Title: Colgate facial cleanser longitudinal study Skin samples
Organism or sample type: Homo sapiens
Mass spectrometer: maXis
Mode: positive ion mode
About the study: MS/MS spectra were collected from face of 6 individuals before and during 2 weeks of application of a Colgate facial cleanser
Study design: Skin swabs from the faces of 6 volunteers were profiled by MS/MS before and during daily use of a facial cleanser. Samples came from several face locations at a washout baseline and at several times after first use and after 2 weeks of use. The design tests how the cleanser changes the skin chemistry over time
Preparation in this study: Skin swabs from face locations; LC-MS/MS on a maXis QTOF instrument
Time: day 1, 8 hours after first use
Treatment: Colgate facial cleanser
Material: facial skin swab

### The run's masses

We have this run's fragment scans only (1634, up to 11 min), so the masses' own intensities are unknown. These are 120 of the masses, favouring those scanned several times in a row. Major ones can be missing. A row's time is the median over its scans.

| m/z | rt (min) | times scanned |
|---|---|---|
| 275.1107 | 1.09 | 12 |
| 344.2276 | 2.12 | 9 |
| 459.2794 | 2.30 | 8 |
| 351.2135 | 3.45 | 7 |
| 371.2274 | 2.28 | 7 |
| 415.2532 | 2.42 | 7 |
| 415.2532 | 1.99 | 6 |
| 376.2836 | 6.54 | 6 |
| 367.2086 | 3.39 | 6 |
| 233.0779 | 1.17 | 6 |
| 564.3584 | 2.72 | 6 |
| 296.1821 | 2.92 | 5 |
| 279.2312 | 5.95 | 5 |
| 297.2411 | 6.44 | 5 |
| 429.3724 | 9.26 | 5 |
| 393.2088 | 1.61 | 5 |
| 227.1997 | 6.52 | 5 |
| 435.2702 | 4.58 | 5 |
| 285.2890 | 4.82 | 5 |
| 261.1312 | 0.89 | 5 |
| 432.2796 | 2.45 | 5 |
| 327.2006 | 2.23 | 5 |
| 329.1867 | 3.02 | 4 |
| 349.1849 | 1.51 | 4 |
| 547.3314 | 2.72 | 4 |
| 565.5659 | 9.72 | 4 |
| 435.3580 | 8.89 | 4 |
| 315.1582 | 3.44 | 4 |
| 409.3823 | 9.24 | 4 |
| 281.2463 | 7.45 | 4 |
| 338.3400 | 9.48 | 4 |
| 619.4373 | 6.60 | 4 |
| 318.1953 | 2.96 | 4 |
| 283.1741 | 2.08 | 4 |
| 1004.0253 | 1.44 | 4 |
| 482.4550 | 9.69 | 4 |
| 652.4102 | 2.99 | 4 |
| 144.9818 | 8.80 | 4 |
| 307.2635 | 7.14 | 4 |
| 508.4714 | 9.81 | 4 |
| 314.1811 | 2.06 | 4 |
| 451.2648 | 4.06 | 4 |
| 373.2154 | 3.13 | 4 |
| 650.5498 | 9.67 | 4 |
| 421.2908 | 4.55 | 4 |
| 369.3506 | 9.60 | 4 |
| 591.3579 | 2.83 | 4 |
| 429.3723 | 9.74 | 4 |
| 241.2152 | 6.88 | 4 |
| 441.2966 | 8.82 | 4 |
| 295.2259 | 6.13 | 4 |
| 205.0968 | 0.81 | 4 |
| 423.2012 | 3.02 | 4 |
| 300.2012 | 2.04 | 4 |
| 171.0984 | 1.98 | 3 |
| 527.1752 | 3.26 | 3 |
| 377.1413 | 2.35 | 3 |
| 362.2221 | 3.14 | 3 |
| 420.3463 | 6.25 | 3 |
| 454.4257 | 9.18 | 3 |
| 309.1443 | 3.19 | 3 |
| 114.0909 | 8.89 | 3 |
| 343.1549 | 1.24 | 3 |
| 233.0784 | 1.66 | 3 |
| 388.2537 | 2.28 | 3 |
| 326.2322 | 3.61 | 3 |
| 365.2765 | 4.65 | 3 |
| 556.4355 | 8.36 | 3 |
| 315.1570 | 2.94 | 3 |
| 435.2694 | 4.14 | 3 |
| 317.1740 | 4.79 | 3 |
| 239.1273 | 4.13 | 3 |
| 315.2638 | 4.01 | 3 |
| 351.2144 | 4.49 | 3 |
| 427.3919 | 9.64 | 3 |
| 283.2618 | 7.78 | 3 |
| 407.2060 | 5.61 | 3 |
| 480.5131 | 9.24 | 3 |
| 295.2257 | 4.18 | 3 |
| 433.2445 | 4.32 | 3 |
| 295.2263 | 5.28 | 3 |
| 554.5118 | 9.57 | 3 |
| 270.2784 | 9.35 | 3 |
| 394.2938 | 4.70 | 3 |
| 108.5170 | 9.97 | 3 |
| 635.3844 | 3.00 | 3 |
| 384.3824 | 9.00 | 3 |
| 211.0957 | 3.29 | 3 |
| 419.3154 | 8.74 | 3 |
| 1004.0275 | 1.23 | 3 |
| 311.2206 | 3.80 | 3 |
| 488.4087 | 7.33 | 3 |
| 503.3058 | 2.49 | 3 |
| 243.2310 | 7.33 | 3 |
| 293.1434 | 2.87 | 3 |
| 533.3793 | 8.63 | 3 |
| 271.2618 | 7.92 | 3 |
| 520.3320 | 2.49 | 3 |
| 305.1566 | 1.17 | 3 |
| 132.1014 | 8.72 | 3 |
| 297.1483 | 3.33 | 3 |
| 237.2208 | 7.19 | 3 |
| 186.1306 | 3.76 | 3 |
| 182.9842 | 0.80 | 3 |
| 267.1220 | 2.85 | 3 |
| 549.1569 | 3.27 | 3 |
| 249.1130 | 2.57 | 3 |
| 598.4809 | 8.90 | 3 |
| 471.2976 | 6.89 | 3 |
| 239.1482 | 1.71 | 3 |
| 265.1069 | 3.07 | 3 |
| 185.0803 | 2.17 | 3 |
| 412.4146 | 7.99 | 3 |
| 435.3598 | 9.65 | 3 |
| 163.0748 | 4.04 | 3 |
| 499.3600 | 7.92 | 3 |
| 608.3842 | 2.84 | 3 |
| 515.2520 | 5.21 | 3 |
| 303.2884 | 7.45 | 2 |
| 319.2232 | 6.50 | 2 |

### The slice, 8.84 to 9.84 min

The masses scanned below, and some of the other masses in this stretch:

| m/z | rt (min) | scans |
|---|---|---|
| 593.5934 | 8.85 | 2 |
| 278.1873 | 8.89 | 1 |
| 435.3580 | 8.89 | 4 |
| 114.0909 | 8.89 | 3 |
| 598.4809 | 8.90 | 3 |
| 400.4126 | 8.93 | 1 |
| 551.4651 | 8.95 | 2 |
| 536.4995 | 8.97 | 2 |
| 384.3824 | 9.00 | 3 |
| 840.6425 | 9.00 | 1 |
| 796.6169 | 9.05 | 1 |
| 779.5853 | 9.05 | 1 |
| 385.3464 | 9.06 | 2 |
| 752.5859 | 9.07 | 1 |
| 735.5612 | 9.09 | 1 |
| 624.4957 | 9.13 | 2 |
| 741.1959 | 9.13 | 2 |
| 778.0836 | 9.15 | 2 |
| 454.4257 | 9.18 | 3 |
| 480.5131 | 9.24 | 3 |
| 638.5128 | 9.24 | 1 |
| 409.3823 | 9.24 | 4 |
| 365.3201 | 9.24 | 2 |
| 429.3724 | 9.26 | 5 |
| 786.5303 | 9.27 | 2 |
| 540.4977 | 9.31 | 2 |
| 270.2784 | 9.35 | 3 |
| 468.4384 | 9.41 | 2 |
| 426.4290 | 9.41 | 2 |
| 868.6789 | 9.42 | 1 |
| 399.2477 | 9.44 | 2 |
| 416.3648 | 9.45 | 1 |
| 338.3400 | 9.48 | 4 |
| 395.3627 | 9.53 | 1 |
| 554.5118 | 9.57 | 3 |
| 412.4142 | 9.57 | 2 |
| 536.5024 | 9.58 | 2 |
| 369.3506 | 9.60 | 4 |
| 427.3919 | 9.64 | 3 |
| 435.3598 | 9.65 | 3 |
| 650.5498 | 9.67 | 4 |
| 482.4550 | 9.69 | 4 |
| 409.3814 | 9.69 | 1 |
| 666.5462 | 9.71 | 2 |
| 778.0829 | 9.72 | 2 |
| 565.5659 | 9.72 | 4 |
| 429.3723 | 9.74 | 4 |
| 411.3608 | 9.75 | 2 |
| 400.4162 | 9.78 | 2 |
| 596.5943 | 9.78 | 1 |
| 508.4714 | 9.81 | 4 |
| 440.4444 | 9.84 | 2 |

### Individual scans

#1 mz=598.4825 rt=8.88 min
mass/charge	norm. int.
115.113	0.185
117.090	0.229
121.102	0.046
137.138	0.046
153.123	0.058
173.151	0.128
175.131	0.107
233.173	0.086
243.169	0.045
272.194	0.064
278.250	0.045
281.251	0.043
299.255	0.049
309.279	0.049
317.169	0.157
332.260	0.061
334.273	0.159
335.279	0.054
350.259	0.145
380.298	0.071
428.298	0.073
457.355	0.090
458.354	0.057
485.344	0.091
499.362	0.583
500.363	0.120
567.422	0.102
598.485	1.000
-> Small ions: 121.102 C9H13+.

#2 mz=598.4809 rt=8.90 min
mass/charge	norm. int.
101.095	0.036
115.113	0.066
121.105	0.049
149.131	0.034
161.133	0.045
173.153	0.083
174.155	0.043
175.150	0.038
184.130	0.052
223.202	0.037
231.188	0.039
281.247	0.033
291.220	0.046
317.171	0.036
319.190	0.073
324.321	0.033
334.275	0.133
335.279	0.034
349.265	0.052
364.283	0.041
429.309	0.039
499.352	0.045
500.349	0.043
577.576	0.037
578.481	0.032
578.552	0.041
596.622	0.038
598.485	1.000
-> Ion formula probably C38H64NO4+.

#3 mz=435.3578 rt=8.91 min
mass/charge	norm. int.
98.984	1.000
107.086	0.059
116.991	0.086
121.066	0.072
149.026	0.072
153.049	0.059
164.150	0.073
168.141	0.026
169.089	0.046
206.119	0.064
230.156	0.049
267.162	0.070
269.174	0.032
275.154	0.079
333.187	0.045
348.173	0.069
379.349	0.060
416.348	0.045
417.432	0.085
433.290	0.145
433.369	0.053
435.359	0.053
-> [M+H]+ of C24H51O4P; best candidate, uncertain: Tris(2-ethylhexyl)phosphate, CCCCC(CC)COP(=O)(OCC(CC)CCCC)OCC(CC)CCCC. Estimated probability 0.56.
Possible structures for C24H51O4P [M+H]+ (probability):
Tris(2-ethylhexyl)phosphate, CCCCC(CC)COP(=O)(OCC(CC)CCCC)OCC(CC)CCCC: 56%
other: 44%
Assigned peaks:
435.359: C24H52O4P+ precursor
107.086: C8H11+
98.984: H4O4P+

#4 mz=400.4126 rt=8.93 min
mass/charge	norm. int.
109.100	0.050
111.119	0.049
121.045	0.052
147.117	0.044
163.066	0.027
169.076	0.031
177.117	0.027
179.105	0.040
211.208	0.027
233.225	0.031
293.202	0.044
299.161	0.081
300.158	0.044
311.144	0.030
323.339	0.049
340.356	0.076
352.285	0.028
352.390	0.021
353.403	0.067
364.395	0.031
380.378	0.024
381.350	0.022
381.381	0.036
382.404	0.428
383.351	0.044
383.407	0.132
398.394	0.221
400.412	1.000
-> Ion formula probably C25H54NO2+. A better scan would help confirm this.

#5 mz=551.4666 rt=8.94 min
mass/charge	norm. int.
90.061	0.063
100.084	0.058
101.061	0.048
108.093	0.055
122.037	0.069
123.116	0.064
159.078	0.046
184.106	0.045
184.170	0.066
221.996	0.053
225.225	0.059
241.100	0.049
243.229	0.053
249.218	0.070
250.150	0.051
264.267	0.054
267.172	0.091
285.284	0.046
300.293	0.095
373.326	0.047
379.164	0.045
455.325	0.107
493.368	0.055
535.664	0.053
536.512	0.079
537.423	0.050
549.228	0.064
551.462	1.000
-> Ion formula probably C32H64NaO5+. Another ion of the same compound would help confirm this.

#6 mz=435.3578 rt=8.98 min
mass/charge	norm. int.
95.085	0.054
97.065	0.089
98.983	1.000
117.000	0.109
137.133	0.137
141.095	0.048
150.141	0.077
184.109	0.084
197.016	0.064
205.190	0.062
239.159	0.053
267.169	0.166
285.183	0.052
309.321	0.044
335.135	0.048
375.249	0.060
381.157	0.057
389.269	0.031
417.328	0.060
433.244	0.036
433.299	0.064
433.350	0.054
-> Likely formula C24H51O4P ([M+H]+, ion C24H52O4P+). Estimated probability 0.87.
Possible structures for C24H51O4P [M+H]+ (probability):
Tris(2-ethylhexyl)phosphate, CCCCC(CC)COP(=O)(OCC(CC)CCCC)OCC(CC)CCCC: 31%
trioctyl phosphate, CCCCCCCCOP(=O)(OCCCCCCCC)OCCCCCCCC: 7%
didodecyl hydrogen phosphate, CCCCCCCCCCCCOP(=O)(O)OCCCCCCCCCCCC: 4%
other: 58%
Assigned peaks:
137.133: C10H17+
98.983: H4O4P+
97.065: C6H9O+
95.085: C7H11+

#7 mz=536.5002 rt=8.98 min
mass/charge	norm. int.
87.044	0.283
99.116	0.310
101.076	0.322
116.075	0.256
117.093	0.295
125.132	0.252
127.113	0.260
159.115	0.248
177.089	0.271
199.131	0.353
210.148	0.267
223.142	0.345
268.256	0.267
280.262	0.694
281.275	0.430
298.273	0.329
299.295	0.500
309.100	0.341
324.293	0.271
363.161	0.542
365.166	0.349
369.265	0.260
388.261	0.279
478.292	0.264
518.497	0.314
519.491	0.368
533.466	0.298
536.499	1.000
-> Ion formula C34H66NO3+; adduct and structure open. A better scan would help confirm this. Much of the strong signal is not assigned to this ion.

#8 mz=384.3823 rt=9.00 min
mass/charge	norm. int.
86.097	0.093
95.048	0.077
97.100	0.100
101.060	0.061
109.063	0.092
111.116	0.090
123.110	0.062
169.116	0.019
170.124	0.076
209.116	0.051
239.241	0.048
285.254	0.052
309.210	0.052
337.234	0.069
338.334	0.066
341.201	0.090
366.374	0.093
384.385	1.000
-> Ion formula probably C24H50NO2+.

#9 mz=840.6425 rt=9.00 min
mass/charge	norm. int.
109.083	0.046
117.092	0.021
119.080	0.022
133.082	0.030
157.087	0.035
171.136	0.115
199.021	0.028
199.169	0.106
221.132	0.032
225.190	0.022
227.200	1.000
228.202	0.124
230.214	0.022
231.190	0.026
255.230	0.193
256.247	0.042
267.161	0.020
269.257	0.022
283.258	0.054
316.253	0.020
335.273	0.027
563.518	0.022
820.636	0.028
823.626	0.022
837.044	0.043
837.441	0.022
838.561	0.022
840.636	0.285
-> Likely formula C44H86O13 ([M+NH4]+, ion C44H90NO13+). Estimated probability 0.84.
Possible structures for C44H86O13 [M+NH4]+ (probability):
CCCCCCCCCCCC(=O)OCCOCCOCCOCCOCCOCCOCCOCCOCCOCCOC(=O)CCCCCCCCCCC: 45%
CCCCCCCCCCCCCCCC(=O)OCCOCCOCCOCCOCCOCCOCCOCCOCCOCCOC(=O)CCCCCCC: 8%
CCCCCCCCCCCCCC(=O)OCCOCCOCCOCCOCCOCCOCCOCCOCCOCCOC(=O)CCCCCCCCC (in silico): 4%
CCCCCCCCCCCCCCCC(=O)OCCOCCOCCOCCOCCOCCOCCOCCOCCOCCOC(=O)C(CC)CCCC: 3%
other: 40%
Assigned peaks:
840.636: C44H90NO13+ precursor
255.230: C16H31O2+
227.200: C14H27O2+
199.169: C12H23O2+
171.136: C10H19O2+

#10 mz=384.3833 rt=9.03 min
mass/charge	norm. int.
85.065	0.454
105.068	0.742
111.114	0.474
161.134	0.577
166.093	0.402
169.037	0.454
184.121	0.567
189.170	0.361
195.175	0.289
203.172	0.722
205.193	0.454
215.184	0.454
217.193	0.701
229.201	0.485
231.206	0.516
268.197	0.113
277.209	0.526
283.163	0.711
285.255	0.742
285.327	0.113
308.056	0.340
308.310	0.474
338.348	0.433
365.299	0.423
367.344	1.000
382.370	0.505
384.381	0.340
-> Ion formula probably C24H50NO2+. Much of the strong signal is not assigned to this ion.

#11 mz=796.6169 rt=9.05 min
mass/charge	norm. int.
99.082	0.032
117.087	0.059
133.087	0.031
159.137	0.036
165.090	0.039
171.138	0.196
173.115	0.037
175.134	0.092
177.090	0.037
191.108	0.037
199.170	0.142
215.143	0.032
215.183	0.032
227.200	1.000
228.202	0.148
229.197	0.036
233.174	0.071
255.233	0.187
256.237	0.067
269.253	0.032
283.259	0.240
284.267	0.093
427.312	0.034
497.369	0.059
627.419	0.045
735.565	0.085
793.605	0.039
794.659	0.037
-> [M+NH4]+ of C42H82O12; a weak lead is CCCCCCCCCCCC(=O)OCCOCCOCCOCCOCCOCCOCCOCCOCCOC(=O)CCCCCCCCCCC or something close to it. A better scan would help confirm this. Estimated probability 0.51.
Assigned peaks:
735.565: C40H79O11+
497.369: C25H53O9+
255.233: C16H31O2+
233.174: C12H25O4+
227.200: C14H27O2+
199.170: C12H23O2+
175.134: C9H19O3+
171.138: C10H19O2+

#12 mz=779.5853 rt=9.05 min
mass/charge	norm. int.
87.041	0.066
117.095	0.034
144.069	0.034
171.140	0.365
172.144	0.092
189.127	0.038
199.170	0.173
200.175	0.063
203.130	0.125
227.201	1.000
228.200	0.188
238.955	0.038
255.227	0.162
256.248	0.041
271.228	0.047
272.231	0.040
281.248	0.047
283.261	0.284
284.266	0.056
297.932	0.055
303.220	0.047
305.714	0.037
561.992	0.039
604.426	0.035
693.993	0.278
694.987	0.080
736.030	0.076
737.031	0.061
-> Appears at about the same time as scan 11, and the two masses fit one molecule, C42H82O12, as [M+NH4]+ there and [M+H]+ here. That would make the ion C42H83O12+.
Assigned peaks:
283.261: C18H35O2+
281.248: C18H33O2+
271.228: C16H31O3+
227.201: C14H27O2+
199.170: C12H23O2+

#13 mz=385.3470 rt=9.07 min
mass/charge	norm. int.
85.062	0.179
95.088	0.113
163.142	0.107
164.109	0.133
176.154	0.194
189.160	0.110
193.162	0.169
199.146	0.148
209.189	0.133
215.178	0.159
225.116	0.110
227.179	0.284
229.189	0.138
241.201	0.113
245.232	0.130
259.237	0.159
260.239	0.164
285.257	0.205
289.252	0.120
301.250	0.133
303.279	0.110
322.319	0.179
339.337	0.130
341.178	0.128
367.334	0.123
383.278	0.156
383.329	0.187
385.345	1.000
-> Ion formula probably C27H45O+.

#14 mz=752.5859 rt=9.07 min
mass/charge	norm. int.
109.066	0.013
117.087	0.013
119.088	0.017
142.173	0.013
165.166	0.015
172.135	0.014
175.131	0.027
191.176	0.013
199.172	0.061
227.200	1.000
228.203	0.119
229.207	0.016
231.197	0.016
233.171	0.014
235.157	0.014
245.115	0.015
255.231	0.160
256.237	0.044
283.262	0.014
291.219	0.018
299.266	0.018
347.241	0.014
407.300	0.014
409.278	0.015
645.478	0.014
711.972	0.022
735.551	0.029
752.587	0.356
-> [M+NH4]+ of C40H78O11; probably CCCCCCCCCCCC(=O)OCCOCCOCCOCCOCCOCCOCCOCCOC(=O)CCCCCCCCCCC or a near isomer. Estimated probability 0.75.
Assigned peaks:
752.587: C40H82NO11+ precursor
255.231: C16H31O2+
227.200: C14H27O2+

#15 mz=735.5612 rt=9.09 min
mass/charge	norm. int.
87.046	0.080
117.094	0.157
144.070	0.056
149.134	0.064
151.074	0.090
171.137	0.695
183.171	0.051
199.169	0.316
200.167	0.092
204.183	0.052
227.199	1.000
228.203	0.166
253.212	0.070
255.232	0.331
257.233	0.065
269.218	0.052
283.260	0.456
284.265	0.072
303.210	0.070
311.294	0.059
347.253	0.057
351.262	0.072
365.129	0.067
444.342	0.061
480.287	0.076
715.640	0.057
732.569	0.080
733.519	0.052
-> Comes out with scan 14, and together they fit one molecule, C40H78O11, as [M+NH4]+ there and [M+H]+ here. That would make the ion C40H79O11+.
Assigned peaks:
311.294: C20H39O2+
303.210: C23H27+
283.260: C18H35O2+
255.232: C16H31O2+
227.199: C14H27O2+
199.169: C12H23O2+
171.137: C10H19O2+
151.074: C9H11O2+

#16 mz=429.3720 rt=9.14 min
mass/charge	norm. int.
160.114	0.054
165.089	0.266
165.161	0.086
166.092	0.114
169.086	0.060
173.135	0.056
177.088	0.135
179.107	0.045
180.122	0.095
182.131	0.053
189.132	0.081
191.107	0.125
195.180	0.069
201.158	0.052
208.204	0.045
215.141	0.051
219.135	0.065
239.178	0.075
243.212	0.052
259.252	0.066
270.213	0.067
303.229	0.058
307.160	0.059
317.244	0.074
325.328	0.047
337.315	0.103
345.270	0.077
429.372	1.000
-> Ion formula C29H49O2+; adduct and structure open.

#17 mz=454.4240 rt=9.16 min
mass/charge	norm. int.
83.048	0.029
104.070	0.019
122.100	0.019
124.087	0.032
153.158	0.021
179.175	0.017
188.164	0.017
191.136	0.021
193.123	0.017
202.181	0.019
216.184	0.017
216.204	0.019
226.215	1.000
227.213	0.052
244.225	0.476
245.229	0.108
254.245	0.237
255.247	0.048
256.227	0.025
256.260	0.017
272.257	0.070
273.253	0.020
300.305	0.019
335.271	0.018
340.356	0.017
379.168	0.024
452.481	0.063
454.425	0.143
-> Likely formula C28H55NO3 ([M+H]+, ion C28H56NO3+). Estimated probability 0.96. Likely class: Fatty Acyls.
Possible structures for C28H55NO3 [M+H]+ (probability):
CCCCCCCCCCCCCC(=O)OCCNC(=O)CCCCCCCCCCC (in silico): 16%
N-dodecanoyl-N-(2-hydroxyethyl)tetradecanamide, CCCCCCCCCCCCCC(=O)N(CCO)C(=O)CCCCCCCCCCC: 4%
other: 80%
Assigned peaks:
454.425: C28H56NO3+ precursor
272.257: C16H34NO2+
244.225: C14H30NO2+
226.215: C14H28NO+

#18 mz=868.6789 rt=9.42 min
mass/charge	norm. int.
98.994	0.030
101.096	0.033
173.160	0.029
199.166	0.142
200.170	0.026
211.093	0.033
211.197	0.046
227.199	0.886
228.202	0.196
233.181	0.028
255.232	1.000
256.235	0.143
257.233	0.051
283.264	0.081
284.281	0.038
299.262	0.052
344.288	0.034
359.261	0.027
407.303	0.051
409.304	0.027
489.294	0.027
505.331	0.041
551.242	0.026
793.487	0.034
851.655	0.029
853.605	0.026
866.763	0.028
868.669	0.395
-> Likely formula C46H90O13 ([M+NH4]+, ion C46H94NO13+). Estimated probability 0.89. Likely class: Glycerolipids.
Possible structures for C46H90O13 [M+NH4]+ (probability):
CCCCCCCCCCCCCC(=O)OCCOCCOCCOCCOCCOCCOCCOCCOCCOCCOC(=O)CCCCCCCCCCC (in silico): 22%
other: 78%
Assigned peaks:
868.669: C46H94NO13+ precursor
283.264: C18H35O2+
255.232: C16H31O2+
227.199: C14H27O2+

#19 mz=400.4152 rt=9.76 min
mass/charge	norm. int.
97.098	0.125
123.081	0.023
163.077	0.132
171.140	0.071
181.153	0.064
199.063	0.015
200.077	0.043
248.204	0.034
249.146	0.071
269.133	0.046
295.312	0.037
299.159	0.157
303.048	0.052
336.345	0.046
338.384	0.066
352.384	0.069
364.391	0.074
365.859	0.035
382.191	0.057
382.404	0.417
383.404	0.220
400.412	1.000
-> Ion formula C25H54NO2+; adduct and structure open. A better scan would help confirm this.

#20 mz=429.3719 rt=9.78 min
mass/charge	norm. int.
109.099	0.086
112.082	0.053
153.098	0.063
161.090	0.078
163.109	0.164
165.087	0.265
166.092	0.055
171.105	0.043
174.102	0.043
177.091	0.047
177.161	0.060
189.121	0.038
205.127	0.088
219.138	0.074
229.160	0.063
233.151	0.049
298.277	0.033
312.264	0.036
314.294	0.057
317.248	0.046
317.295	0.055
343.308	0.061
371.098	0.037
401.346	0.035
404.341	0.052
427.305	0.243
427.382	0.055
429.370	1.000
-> Ion formula probably C29H49O2+.

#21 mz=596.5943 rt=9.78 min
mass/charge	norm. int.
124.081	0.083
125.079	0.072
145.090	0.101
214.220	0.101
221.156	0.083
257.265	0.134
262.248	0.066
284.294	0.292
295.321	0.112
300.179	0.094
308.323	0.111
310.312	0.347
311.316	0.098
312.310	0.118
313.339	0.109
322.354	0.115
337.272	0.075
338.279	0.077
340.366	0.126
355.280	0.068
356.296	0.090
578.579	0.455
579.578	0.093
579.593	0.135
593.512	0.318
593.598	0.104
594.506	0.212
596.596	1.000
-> Ion formula C38H78NO3+; adduct and structure open. A better scan would help confirm this.

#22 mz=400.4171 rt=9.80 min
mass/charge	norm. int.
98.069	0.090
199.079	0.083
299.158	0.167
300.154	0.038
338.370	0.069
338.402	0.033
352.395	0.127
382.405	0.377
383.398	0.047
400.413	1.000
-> Ion formula C25H54NO2+; adduct and structure open. A better scan would help confirm this. Estimated probability 0.92.
Assigned peaks:
400.413: C25H54NO2+ precursor
382.405: C25H52NO+
352.395: C24H50N+

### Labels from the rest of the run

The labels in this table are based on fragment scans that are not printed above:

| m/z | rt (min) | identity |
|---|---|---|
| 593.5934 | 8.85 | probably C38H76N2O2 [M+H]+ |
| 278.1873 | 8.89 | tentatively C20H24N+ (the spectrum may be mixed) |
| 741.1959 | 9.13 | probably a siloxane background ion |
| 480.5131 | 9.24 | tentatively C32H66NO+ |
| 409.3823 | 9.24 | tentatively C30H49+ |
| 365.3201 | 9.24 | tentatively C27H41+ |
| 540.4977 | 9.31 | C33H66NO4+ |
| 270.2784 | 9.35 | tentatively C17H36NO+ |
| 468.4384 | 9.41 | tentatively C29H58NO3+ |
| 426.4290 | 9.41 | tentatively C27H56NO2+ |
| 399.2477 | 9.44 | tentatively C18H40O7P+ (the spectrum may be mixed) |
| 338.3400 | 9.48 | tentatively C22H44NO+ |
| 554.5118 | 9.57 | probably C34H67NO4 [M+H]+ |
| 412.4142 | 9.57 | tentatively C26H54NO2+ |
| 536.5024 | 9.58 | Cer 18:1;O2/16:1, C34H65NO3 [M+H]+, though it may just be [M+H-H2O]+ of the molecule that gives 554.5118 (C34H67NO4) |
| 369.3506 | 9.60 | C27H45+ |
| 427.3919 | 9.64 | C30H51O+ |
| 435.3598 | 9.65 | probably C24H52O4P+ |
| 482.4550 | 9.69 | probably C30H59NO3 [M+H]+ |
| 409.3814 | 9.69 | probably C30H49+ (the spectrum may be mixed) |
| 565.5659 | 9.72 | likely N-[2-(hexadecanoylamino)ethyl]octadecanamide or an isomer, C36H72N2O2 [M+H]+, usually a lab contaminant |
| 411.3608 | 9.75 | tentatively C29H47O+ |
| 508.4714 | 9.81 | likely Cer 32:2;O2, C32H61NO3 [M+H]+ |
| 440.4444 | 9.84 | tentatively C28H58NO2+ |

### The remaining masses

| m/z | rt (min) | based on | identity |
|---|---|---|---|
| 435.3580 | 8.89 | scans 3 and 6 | tentatively Tris(2-ethylhexyl)phosphate, C24H51O4P [M+H]+, usually a lab contaminant |
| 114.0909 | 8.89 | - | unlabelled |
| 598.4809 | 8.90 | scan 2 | tentatively C38H64NO4+ |
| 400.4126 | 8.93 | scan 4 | tentatively C25H54NO2+ |
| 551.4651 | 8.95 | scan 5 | tentatively C32H64NaO5+ |
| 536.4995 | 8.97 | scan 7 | probably C34H66NO3+ (the spectrum may be mixed) |
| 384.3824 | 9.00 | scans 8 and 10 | tentatively C24H50NO2+ |
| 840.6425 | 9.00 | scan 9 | probably C44H86O13 [M+NH4]+ |
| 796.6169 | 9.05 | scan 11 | tentatively CCCCCCCCCCCC(=O)OCCOCCOCCOCCOCCOCCOCCOCCOCCOC(=O)CCCCCCCCCCC or an isomer, C42H82O12 [M+NH4]+, usually a lab contaminant |
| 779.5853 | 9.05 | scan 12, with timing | probably [M+H]+ of the molecule that gives 796.6169 (C42H82O12), usually a lab contaminant |
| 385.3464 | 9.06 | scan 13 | tentatively C27H45O+ |
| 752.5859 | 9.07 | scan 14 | likely CCCCCCCCCCCC(=O)OCCOCCOCCOCCOCCOCCOCCOCCOC(=O)CCCCCCCCCCC or an isomer, C40H78O11 [M+NH4]+, usually a lab contaminant |
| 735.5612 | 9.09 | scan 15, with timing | probably [M+H]+ of the molecule that gives 752.5859 (C40H78O11), usually a lab contaminant |
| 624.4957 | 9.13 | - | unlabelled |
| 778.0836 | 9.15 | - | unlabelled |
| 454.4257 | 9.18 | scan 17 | probably C28H55NO3 [M+H]+ |
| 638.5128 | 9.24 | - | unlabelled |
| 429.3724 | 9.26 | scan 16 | probably C29H49O2+ |
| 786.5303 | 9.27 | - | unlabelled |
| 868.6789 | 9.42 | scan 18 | probably C46H90O13 [M+NH4]+ |
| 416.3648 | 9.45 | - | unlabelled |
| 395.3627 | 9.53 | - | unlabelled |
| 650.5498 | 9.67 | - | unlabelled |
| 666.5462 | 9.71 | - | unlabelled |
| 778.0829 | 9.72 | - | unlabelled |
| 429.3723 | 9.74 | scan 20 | tentatively C29H49O2+ |
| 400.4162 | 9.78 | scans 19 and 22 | probably C25H54NO2+ |
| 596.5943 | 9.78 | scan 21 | probably C38H78NO3+ |

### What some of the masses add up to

- At 9.05 min, 2 masses probably come from one molecule, tentatively CCCCCCCCCCCC(=O)OCCOCCOCCOCCOCCOCCOCCOCCOCCOC(=O)CCCCCCCCCCC or an isomer (C42H82O12), usually a lab contaminant: 796.6169 [M+NH4]+ and 779.5853 [M+H]+.
- At 9.07 min, 2 masses probably come from one molecule, likely CCCCCCCCCCCC(=O)OCCOCCOCCOCCOCCOCCOCCOCCOC(=O)CCCCCCCCCCC or an isomer (C40H78O11), usually a lab contaminant: 752.5859 [M+NH4]+ and 735.5612 [M+H]+.